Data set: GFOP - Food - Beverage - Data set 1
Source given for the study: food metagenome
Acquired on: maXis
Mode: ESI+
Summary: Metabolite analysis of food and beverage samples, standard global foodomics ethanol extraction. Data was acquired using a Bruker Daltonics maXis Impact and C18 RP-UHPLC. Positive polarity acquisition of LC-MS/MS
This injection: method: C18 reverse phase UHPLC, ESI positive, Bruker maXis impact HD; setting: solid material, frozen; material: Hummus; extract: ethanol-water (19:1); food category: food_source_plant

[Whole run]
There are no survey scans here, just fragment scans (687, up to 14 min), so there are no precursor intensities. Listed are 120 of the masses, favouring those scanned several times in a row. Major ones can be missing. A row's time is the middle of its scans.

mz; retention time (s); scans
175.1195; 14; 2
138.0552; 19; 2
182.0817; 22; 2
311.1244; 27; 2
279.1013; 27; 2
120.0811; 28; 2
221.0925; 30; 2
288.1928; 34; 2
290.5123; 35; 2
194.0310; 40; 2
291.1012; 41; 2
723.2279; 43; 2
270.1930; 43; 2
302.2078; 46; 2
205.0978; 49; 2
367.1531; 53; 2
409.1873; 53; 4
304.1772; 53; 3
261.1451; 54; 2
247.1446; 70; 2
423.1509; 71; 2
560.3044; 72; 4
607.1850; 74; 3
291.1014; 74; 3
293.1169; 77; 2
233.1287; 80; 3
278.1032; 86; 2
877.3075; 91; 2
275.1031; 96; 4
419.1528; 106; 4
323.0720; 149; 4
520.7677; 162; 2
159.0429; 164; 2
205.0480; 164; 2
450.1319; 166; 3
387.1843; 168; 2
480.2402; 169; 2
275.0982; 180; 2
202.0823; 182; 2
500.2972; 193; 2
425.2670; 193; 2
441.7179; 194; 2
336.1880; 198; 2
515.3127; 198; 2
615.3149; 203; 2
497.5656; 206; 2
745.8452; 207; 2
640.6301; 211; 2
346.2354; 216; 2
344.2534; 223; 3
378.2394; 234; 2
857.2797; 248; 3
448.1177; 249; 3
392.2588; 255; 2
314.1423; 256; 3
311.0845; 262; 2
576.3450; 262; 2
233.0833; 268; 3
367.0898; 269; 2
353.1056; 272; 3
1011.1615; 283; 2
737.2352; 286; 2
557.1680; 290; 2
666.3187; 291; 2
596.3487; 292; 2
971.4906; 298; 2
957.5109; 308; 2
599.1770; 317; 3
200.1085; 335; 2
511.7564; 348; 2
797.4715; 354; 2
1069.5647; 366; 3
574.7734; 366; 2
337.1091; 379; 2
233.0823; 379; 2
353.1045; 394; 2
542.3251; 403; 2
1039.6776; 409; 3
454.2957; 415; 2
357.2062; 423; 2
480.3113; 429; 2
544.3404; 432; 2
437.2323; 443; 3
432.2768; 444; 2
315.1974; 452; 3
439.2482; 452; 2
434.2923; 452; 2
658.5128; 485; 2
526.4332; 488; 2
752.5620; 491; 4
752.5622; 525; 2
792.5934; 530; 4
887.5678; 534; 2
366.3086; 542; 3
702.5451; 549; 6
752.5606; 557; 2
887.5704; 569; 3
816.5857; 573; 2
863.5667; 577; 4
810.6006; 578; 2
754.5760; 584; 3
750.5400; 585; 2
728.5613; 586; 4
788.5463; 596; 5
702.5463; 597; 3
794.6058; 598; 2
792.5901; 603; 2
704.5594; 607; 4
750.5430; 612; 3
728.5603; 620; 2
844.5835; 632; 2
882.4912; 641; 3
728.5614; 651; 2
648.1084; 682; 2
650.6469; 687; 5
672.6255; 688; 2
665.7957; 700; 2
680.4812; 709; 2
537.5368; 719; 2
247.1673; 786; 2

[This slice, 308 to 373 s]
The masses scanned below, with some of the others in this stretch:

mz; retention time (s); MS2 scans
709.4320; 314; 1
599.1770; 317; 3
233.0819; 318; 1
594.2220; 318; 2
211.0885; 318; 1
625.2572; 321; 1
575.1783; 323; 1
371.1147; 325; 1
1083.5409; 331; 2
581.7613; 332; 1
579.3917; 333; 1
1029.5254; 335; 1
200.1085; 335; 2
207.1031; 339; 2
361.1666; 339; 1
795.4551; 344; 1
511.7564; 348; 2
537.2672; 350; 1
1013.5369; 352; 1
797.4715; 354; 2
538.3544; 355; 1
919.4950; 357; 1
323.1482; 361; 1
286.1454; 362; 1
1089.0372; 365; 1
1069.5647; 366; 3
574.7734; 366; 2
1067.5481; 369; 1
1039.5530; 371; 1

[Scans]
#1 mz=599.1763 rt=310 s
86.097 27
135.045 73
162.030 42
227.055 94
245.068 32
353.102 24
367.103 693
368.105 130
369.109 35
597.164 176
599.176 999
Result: C28H32NaO13+; most likely C28H32O13 as [M+Na]+. No structure assigned.
Annotated peaks: 599.176: C28H32NaO13+ precursor | 245.068: C10H13O7+ | 135.045: C8H7O2+

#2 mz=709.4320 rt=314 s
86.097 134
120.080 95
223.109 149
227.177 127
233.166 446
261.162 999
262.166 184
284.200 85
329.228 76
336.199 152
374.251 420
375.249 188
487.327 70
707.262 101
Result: C38H57N6O7+; most likely C38H56N6O7 as [M+H]+. No structure assigned. Class: Polypeptides.
Annotated peaks: 374.251: C26H32NO+ | 336.199: C22H26NO2+ | 261.162: C15H21N2O2+ | 233.166: C14H21N2O+ | 227.177: C12H23N2O2+ | 223.109: C11H15N2O3+ | 120.080: C8H10N+ | 86.097: C5H12N+

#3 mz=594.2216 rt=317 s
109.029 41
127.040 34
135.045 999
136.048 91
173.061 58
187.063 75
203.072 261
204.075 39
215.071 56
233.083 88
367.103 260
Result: Elutes with scan 1, and the two masses fit one molecule, C28H32O13, as [M+Na]+ there and [M+NH4]+ here. So this ion is probably C28H36NO13+.
Annotated peaks: 367.103: C17H19O9+ | 233.083: C13H13O4+ | 215.071: C13H11O3+ | 203.072: C12H11O3+ | 173.061: C11H9O2+ | 135.045: C8H7O2+ | 109.029: C6H5O2+

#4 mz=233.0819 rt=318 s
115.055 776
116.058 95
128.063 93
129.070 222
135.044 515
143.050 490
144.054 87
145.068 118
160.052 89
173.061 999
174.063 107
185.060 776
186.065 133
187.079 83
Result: C13H13O4+; most likely C13H12O4 as [M+H]+. No structure assigned.
Structure candidates, most likely first: 0.08 Samin, OC1OCC2C(c3ccc4c(c3)OCO4)OCC12 as [M+H-H2O]+ | 0.04 O=C1CC(C=Cc2ccc3c(c2)OCO3)CO1 as [M+H]+ (in silico) | 0.04 5-(1,3-benzodioxol-5-yl)-3-methylpenta-2,4-dienoic acid, CC(C=Cc1ccc2c(c1)OCO2)=CC(=O)O as [M+H]+ | 0.84 not listed
Annotated peaks: 185.060: C12H9O2+ (loss of CH4O2) | 173.061: C11H9O2+ (loss of C2H4O2) | 143.050: C10H7O+ (loss of C3H6O3) | 135.044: C8H7O2+ (loss of C5H6O2) | 129.070: C10H9+ | 115.055: C9H7+

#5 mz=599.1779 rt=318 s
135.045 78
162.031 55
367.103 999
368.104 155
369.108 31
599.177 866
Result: C28H32NaO13+; most likely C28H32O13 as [M+Na]+. No structure assigned.
Annotated peaks: 599.177: C28H32NaO13+ precursor | 135.045: C8H7O2+

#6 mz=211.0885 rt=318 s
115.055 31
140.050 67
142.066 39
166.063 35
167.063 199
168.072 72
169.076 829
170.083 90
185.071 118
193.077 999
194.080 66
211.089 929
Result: Neutral formula C13H10N2O ([M+H]+); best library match 1-acetyl beta carboline, SMILES CC(=O)c1nccc2c1[nH]c1ccccc12.
Annotated peaks: 211.089: C13H11N2O+ precursor | 193.077: C13H9N2+ (loss of H2O) | 185.071: C11H9N2O+ (loss of C2H2) | 169.076: C11H9N2+ (loss of C2H2O)

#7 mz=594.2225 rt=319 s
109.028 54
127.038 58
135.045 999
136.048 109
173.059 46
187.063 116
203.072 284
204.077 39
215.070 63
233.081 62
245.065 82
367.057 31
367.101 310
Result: Comes out with scan 1, and the two masses fit one molecule, C28H32O13, as [M+Na]+ there and [M+NH4]+ here. That would make the ion C28H36NO13+.
Annotated peaks: 367.101: C17H19O9+ | 245.065: C10H13O7+ | 233.081: C13H13O4+ | 215.070: C13H11O3+ | 203.072: C12H11O3+ | 173.059: C11H9O2+ | 135.045: C8H7O2+ | 109.028: C6H5O2+

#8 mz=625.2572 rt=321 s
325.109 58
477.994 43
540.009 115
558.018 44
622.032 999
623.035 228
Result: Best ion formula, uncertain: C36H37N2O8+. Some main peaks are unassigned, so the spectrum may be mixed.

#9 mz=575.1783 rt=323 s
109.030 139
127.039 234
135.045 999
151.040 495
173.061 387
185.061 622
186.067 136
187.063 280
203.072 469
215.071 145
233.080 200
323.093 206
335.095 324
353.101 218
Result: C28H31O13+; most likely C28H30O13 as [M+H]+. No structure assigned.
Structure candidates for C28H30O13 [M+H]+, most likely first: 0.19 CC(=O)OCC1OC(Oc2cc3c(cc2C2OCC4C(c5ccc6c(c5)OCO6)OCC24)OCO3)C(O)C(O)C1O (in silico) | 0.81 not listed
Annotated peaks: 353.101: C20H17O6+ | 335.095: C20H15O5+ | 323.093: C19H15O5+ | 233.080: C13H13O4+ | 215.071: C13H11O3+ | 203.072: C12H11O3+ | 185.061: C12H9O2+ | 173.061: C11H9O2+ | 151.040: C8H7O3+ | 135.045: C8H7O2+ | 127.039: C6H7O3+ | 109.030: C6H5O2+

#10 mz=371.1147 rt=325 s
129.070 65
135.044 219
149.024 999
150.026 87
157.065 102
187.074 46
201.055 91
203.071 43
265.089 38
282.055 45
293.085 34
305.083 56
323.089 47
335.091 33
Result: C20H19O7+; most likely C20H18O7 as [M+H]+. No structure assigned. Class: Furanoid lignans.
Structure candidates for C20H18O7 [M+H]+, most likely first: 0.15 Sesaminone, O=C(c1ccc2c(c1)OCO2)C1COC(c2ccc3c(c2)OCO3)C1CO | 0.09 4-Hydroxysesamin, OC1OC(c2ccc3c(c2)OCO3)C2COC(c3ccc4c(c3)OCO4)C12 | 0.07 paulownin, OC12COC(c3ccc4c(c3)OCO4)C1COC2c1ccc2c(c1)OCO2 | 0.03 OC1OCC2C(c3ccc4c(c3)OCO4)OC(c3ccc4c(c3)OCO4)C12 | 0.03 OC1(c2ccc3c(c2)OCO3)OCC2C(c3ccc4c(c3)OCO4)OCC21 (in silico) | 0.63 not listed
Annotated peaks: 323.089: C19H15O5+ (loss of CH4O2) | 305.083: C19H13O4+ | 203.071: C12H11O3+ | 201.055: C12H9O3+ | 187.074: C12H11O2+ | 157.065: C11H9O+ | 149.024: C8H5O3+ | 135.044: C8H7O2+ | 129.070: C10H9+

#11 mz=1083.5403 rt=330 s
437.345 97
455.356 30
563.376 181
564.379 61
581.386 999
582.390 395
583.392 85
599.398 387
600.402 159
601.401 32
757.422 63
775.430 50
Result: Best ion formula, uncertain: C54H83O22+. Some main peaks are unassigned, so the spectrum may be mixed.

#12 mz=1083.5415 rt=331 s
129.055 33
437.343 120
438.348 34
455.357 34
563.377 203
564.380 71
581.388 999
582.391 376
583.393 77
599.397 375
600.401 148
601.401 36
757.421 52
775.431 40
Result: Best ion formula, uncertain: C54H83O22+. Some main peaks are unassigned, so the spectrum may be mixed.

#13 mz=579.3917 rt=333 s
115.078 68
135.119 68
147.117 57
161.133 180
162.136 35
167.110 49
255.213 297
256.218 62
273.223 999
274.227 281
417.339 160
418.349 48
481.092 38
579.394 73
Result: [M+H]+ of C33H54O8; probably Timosaponin a1, CC1CCC2(OC1)OC1CC3C4CCC5CC(OC6OC(CO)C(O)C(O)C6O)CCC5(C)C4CCC3(C)C1C2C or a near isomer.
Structure candidates, most likely first: 0.20 Timosaponin a1, CC1CCC2(OC1)OC1CC3C4CCC5CC(OC6OC(CO)C(O)C(O)C6O)CCC5(C)C4CCC3(C)C1C2C as [M+H]+ | 0.07 Asparagoside B, CC(CCC1(O)OC2CC3C4CCC5CC(O)CCC5(C)C4CCC3(C)C2C1C)COC1OC(CO)C(O)C(O)C1O as [M+H-H2O]+ | 0.73 not listed
Annotated peaks: 579.394: C33H55O8+ precursor | 417.339: C27H45O3+ | 273.223: C19H29O+ | 255.213: C19H27+ | 161.133: C12H17+ | 147.117: C11H15+

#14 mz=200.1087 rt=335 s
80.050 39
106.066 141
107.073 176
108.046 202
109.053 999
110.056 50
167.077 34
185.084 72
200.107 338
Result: Tentatively 3-(4-methylanilino)phenol, Cc1ccc(Nc2cccc(O)c2)cc1 or a related isomer (C13H13NO, [M+H]+). Class: Benzene and substituted derivatives.
Annotated peaks: 200.107: C13H14NO+ precursor | 108.046: C6H6NO+ (loss of C7H8) | 106.066: C7H8N+ (loss of C6H6O)

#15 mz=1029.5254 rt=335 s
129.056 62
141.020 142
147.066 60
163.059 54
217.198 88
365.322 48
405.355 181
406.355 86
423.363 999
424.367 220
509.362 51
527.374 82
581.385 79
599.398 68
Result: Pisumsaponin I, CC1OC(OC2C(OC3C(OC4CCC5(C)C(CCC6(C)C5CC=C5C7CC(C)(C)CC(OC(=O)CC(=O)O)C7(C)CCC56C)C4(C)CO)OC(C(=O)O)C(O)C3O)OC(CO)C(O)C2O)C(O)C(O)C1O or a close isomer (C51H80O21, [M+H]+). Class: Prenol lipids.
Annotated peaks: 581.385: C36H53O6+ | 509.362: C33H49O4+ | 423.363: C30H47O+ | 365.322: C27H41+ | 163.059: C6H11O5+ | 147.066: C6H11O4+ | 129.056: C6H9O3+

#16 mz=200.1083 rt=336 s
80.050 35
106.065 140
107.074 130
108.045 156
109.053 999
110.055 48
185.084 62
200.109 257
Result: Tentatively 3-(4-methylanilino)phenol, Cc1ccc(Nc2cccc(O)c2)cc1 or a related isomer (C13H13NO, [M+H]+).
Annotated peaks: 200.109: C13H14NO+ precursor | 108.045: C6H6NO+ (loss of C7H8) | 106.065: C7H8N+ (loss of C6H6O)

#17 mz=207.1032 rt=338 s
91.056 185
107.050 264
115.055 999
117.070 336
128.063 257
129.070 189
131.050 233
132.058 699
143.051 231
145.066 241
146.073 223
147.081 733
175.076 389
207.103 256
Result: The ion is C12H15O3+.
Annotated peaks: 207.103: C12H15O3+ precursor | 175.076: C11H11O2+ (loss of CH4O) | 147.081: C10H11O+ (loss of C2H4O2) | 145.066: C10H9O+ (loss of C2H6O2) | 143.051: C10H7O+ | 131.050: C9H7O+ (loss of C3H8O2) | 129.070: C10H9+ (loss of C2H6O3) | 117.070: C9H9+ (loss of C3H6O3) | 115.055: C9H7+ (loss of C3H8O3) | 107.050: C7H7O+ | 91.056: C7H7+

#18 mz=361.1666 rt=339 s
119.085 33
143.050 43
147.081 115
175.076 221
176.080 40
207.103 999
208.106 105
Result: C20H25O6+; most likely C20H24O6 as [M+H]+. No structure assigned.
Structure candidates for C20H24O6 [M+H]+, most likely first: 0.25 COc1cc(C2CC(C)c3cc(OC)c(O)c(OC)c32)cc(OC)c1O | 0.10 COc1cc(C2CCCc3cc(OC)c(O)c(OC)c32)cc(OC)c1O (in silico) | 0.65 not listed
Annotated peaks: 207.103: C12H15O3+ | 175.076: C11H11O2+ | 147.081: C10H11O+ | 143.050: C10H7O+

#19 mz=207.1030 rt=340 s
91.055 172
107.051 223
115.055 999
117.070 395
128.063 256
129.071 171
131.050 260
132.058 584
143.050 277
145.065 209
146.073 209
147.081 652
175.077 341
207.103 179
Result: The ion is C12H15O3+.
Annotated peaks: 207.103: C12H15O3+ precursor | 175.077: C11H11O2+ (loss of CH4O) | 147.081: C10H11O+ (loss of C2H4O2) | 145.065: C10H9O+ (loss of C2H6O2) | 143.050: C10H7O+ | 131.050: C9H7O+ (loss of C3H8O2) | 129.071: C10H9+ (loss of C2H6O3) | 117.070: C9H9+ (loss of C3H6O3) | 115.055: C9H7+ (loss of C3H8O3) | 107.051: C7H7O+ | 91.055: C7H7+

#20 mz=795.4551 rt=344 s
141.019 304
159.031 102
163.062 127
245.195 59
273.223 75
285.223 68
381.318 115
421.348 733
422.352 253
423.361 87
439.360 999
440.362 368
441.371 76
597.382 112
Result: [M+H]+ of C42H66O14; probably CC1(C)CC(=O)C2(C)CCC3(C)C(=CCC4C5(C)CCC(OC6OC(C(=O)O)C(O)C(O)C6OC6OC(CO)C(O)C(O)C6O)C(C)(CO)C5CCC43C)C2C1 or a near isomer.
Annotated peaks: 441.371: C30H49O2+ | 439.360: C30H47O2+ | 423.361: C30H47O+ | 421.348: C30H45O+ | 381.318: C27H41O+ | 285.223: C20H29O+ | 273.223: C19H29O+ | 163.062: C6H11O5+ | 141.019: C6H5O4+

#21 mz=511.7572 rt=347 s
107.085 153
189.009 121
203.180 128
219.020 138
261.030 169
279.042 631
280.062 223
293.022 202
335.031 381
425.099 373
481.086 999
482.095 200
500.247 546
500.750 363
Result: Formula: undetermined. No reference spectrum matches.

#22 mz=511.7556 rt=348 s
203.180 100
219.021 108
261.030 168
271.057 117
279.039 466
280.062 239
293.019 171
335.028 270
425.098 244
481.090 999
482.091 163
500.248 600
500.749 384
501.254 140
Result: Formula: undetermined. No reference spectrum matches.

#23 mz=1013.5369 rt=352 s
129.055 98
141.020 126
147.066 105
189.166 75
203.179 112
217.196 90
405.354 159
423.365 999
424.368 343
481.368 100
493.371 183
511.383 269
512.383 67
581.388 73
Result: C51H81O20+; most likely C51H80O20 as [M+H]+. No structure assigned. Class: Prenol lipids.
Structure candidates for C51H80O20 [M+H]+, most likely first: 0.45 CC1OC(OC2C(OC3C(OC4CCC5(C)C(CCC6(C)C5CC=C5C7CC(C)(C)CC(OC=CC(=O)O)C7(C)CCC56C)C4(C)CO)OC(C(=O)O)C(O)C3O)OC(CO)C(O)C2O)C(O)C(O)C1O | 0.55 not listed
Annotated peaks: 481.368: C32H49O3+ | 423.365: C30H47O+ | 405.354: C30H45+ | 217.196: C16H25+ | 203.179: C15H23+ | 189.166: C14H21+ | 147.066: C6H11O4+ | 141.020: C6H5O4+ | 129.055: C6H9O3+

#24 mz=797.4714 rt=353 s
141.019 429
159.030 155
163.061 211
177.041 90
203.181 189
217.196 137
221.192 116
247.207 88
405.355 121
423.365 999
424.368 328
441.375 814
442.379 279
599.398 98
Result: Tentatively Soyasaponin III, CC1(C)CC(O)C2(C)CCC3(C)C(=CCC4C5(C)CCC(OC6OC(C(=O)O)C(O)C(O)C6OC6OC(CO)C(O)C(O)C6O)C(C)(CO)C5CCC43C)C2C1 or a related isomer (C42H68O14, [M+H]+). Class: Prenol lipids.
Annotated peaks: 441.375: C30H49O2+ | 423.365: C30H47O+ | 247.207: C17H27O+ | 221.192: C15H25O+ | 217.196: C16H25+ | 203.181: C15H23+ | 177.041: C6H9O6+ | 163.061: C6H11O5+ | 159.030: C6H7O5+ | 141.019: C6H5O4+

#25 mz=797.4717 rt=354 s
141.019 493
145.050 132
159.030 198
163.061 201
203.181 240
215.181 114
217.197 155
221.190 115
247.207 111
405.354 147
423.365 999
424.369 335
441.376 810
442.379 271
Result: Tentatively Soyasaponin III, CC1(C)CC(O)C2(C)CCC3(C)C(=CCC4C5(C)CCC(OC6OC(C(=O)O)C(O)C(O)C6OC6OC(CO)C(O)C(O)C6O)C(C)(CO)C5CCC43C)C2C1 or a related isomer (C42H68O14, [M+H]+). Class: Prenol lipids.
Annotated peaks: 441.376: C30H49O2+ | 423.365: C30H47O+ | 405.354: C30H45+ | 247.207: C17H27O+ | 221.190: C15H25O+ | 217.197: C16H25+ | 215.181: C16H23+ | 203.181: C15H23+ | 163.061: C6H11O5+ | 159.030: C6H7O5+ | 145.050: C6H9O4+ | 141.019: C6H5O4+

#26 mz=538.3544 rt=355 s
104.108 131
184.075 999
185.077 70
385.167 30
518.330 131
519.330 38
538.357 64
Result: C26H53NO8P+; most likely C26H52NO8P as [M+H]+. No structure assigned.
Annotated peaks: 538.357: C26H53NO8P+ precursor | 104.108: C5H14NO+

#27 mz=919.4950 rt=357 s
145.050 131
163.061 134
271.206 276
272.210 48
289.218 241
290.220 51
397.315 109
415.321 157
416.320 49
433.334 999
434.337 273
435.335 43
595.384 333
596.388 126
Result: Tentatively CC1CCC2(OC1)OC1CC3C4CCC5CC(OC6OC(CO)C(OC7OC(CO)C(O)C(O)C7O)C(O)C6OC6OC(CO)C(O)C(O)C6O)C(O)CC5(C)C4CCC3(C)C1C2C or a related isomer (C45H74O19, [M+H]+). Class: Steroids and steroid derivatives. This scan alone may not settle the call.
Annotated peaks: 595.384: C33H55O9+ | 435.335: C23H47O7+ | 433.334: C27H45O4+ | 415.321: C27H43O3+ | 397.315: C27H41O2+ | 289.218: C19H29O2+ | 271.206: C19H27O+ | 163.061: C6H11O5+ | 145.050: C6H9O4+

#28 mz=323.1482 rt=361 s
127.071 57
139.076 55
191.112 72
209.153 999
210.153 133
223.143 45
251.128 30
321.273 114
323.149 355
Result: C15H24NaO6+; most likely C15H24O6 as [M+Na]+. No structure assigned. This scan alone may not settle the call.
Structure candidates for C15H24O6 [M+Na]+, most likely first: 0.10 2-[2-(2-prop-2-enoyloxypropoxy)propoxy]propyl prop-2-enoate, C=CC(=O)OCC(C)OCC(C)OCC(C)OC(=O)C=C | 0.03 C=CC(=O)OC(C)COCC(C)OCC(C)OC(=O)C=C | 0.87 not listed
Annotated peaks: 323.149: C15H24NaO6+ precursor | 139.076: C8H11O2+

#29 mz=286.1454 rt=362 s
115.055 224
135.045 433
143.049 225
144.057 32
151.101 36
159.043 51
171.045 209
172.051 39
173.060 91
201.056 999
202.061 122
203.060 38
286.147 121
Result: [M+H]+ of Piperine (C17H19NO3); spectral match. O=C(C=CC=Cc1ccc2c(c1)OCO2)N1CCCCC1 Regioisomers cannot be ruled out by MS2. Belongs to Alkaloids and derivatives.
Annotated peaks: 286.147: C17H20NO3+ precursor | 201.056: C12H9O3+ from *C(=O)C=CC=Cc1ccc2c(c1)OCO2 | 173.060: C11H9O2+ from *C=CC=Cc1ccc2c(c1)OCO2 | 171.045: C11H7O2+ | 143.049: C10H7O+ | 135.045: C8H7O2+ | 115.055: C9H7+

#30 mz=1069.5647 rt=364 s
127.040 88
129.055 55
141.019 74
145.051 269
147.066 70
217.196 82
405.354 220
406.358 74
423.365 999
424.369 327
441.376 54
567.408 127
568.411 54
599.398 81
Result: [M+H]+ of C54H84O21; probably Soyasaponin bg, CC1=C(O)C(=O)CC(OC2CC(C)(C)CC3C4=CCC5C6(C)CCC(OC7OC(C(=O)O)C(O)C(O)C7OC7OC(CO)C(O)C(O)C7OC7OC(C)C(O)C(O)C7O)C(C)(CO)C6CCC5(C)C4(C)CCC23C)O1 or a near isomer.
Annotated peaks: 441.376: C30H49O2+ | 423.365: C30H47O+ | 405.354: C30H45+ | 217.196: C16H25+ | 147.066: C6H11O4+ | 145.051: C6H9O4+ | 141.019: C6H5O4+ | 129.055: C6H9O3+ | 127.040: C6H7O3+

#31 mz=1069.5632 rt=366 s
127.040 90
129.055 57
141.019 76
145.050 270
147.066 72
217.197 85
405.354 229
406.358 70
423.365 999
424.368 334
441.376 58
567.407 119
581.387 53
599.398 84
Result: [M+H]+ of C54H84O21; probably Soyasaponin bg, CC1=C(O)C(=O)CC(OC2CC(C)(C)CC3C4=CCC5C6(C)CCC(OC7OC(C(=O)O)C(O)C(O)C7OC7OC(CO)C(O)C(O)C7OC7OC(C)C(O)C(O)C7O)C(C)(CO)C6CCC5(C)C4(C)CCC23C)O1 or a near isomer.
Annotated peaks: 441.376: C30H49O2+ | 423.365: C30H47O+ | 405.354: C30H45+ | 217.197: C16H25+ | 147.066: C6H11O4+ | 145.050: C6H9O4+ | 141.019: C6H5O4+ | 129.055: C6H9O3+ | 127.040: C6H7O3+

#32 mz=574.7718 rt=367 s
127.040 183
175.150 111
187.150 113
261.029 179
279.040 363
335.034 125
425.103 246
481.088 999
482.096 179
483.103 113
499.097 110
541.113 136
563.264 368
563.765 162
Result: Formula: undetermined. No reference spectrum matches.

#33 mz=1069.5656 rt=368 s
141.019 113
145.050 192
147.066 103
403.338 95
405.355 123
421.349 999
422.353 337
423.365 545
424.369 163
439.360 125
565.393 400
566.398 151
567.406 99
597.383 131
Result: [M+H]+ of C54H84O21; probably Soyasaponin bg, CC1=C(O)C(=O)CC(OC2CC(C)(C)CC3C4=CCC5C6(C)CCC(OC7OC(C(=O)O)C(O)C(O)C7OC7OC(CO)C(O)C(O)C7OC7OC(C)C(O)C(O)C7O)C(C)(CO)C6CCC5(C)C4(C)CCC23C)O1 or a near isomer.
Structure candidates for C54H84O21 [M+H]+, most likely first: 0.49 Soyasaponin bg, CC1=C(O)C(=O)CC(OC2CC(C)(C)CC3C4=CCC5C6(C)CCC(OC7OC(C(=O)O)C(O)C(O)C7OC7OC(CO)C(O)C(O)C7OC7OC(C)C(O)C(O)C7O)C(C)(CO)C6CCC5(C)C4(C)CCC23C)O1 | 0.51 not listed
Annotated peaks: 439.360: C30H47O2+ | 423.365: C30H47O+ | 421.349: C30H45O+ | 405.355: C30H45+ | 403.338: C30H43+ | 147.066: C6H11O4+ | 145.050: C6H9O4+ | 141.019: C6H5O4+

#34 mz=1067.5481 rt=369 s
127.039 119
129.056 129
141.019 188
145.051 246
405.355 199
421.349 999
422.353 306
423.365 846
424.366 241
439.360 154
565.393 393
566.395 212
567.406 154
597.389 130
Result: Best ion formula, uncertain: C54H83O21+.
Annotated peaks: 597.389: C29H57O12+ | 439.360: C30H47O2+ | 423.365: C30H47O+ | 421.349: C30H45O+ | 145.051: C6H9O4+ | 141.019: C6H5O4+ | 129.056: C6H9O3+ | 127.039: C6H7O3+

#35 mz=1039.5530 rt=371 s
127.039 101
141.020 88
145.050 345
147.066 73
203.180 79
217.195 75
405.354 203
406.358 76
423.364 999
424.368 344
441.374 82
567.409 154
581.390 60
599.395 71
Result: [M+H]+ of C53H82O20; probably 3-Rha(1-2)Ara(1-2)GluA-22-DDMP Soyasaponenol B (NMR), CC1=C(O)C(=O)CC(OC2CC(C)(C)CC3C4=CCC5C6(C)CCC(OC7OC(C(=O)O)C(O)C(O)C7OC7OCC(O)C(O)C7OC7OC(C)C(O)C(O)C7O)C(C)(CO)C6CCC5(C)C4(C)CCC23C)O1 or a near isomer. Class: Organooxygen compounds.
Annotated peaks: 599.395: C36H55O7+ | 441.374: C30H49O2+ | 423.364: C30H47O+ | 405.354: C30H45+ | 217.195: C16H25+ | 203.180: C15H23+ | 147.066: C6H11O4+ | 145.050: C6H9O4+ | 127.039: C6H7O3+

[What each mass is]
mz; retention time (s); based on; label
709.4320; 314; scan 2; probably C38H56N6O7 [M+H]+
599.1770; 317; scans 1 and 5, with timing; probably [M+Na]+ of the molecule that gives 594.2220 (C28H32O13)
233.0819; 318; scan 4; probably C13H12O4 [M+H]+
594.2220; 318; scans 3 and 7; probably C28H32O13 [M+NH4]+
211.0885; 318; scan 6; putatively 1-acetyl beta carboline, C13H10N2O [M+H]+
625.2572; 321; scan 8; tentatively C36H37N2O8+ (the spectrum may be mixed)
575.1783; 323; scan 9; probably C28H30O13 [M+H]+
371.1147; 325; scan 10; probably C20H18O7 [M+H]+
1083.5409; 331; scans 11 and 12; tentatively C54H83O22+ (the spectrum may be mixed)
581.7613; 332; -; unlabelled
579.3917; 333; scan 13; likely Timosaponin a1 or an isomer, C33H54O8 [M+H]+
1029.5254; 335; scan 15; Pisumsaponin I or an isomer, C51H80O21 [M+H]+
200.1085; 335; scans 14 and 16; tentatively 3-(4-methylanilino)phenol or an isomer, C13H13NO [M+H]+
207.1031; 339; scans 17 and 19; C12H15O3+
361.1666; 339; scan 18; probably C20H24O6 [M+H]+
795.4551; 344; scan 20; likely CC1(C)CC(=O)C2(C)CCC3(C)C(=CCC4C5(C)CCC(OC6OC(C(=O)O)C(O)C(O)C6OC6OC(CO)C(O)C(O)C6O)C(C)(CO)C5CCC43C)C2C1 or an isomer, C42H66O14 [M+H]+
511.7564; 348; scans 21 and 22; unlabelled
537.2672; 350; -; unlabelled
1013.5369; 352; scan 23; probably C51H80O20 [M+H]+
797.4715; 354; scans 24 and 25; tentatively Soyasaponin III or an isomer, C42H68O14 [M+H]+
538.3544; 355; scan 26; probably C26H52NO8P [M+H]+
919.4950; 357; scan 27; tentatively CC1CCC2(OC1)OC1CC3C4CCC5CC(OC6OC(CO)C(OC7OC(CO)C(O)C(O)C7O)C(O)C6OC6OC(CO)C(O)C(O)C6O)C(O)CC5(C)C4CCC3(C)C1C2C or an isomer, C45H74O19 [M+H]+
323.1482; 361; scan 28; probably C15H24O6 [M+Na]+
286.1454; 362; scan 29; putatively Piperine, C17H19NO3 [M+H]+
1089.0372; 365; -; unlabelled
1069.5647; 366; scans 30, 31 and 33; likely Soyasaponin bg or an isomer, C54H84O21 [M+H]+
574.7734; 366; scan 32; unlabelled
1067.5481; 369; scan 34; tentatively C54H83O21+
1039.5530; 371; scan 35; likely 3-Rha(1-2)Ara(1-2)GluA-22-DDMP Soyasaponenol B (NMR) or an isomer, C53H82O20 [M+H]+

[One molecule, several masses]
- At 318 s, 2 masses probably come from one molecule, C28H32O13: 594.2220 [M+NH4]+ and 599.1770 [M+Na]+.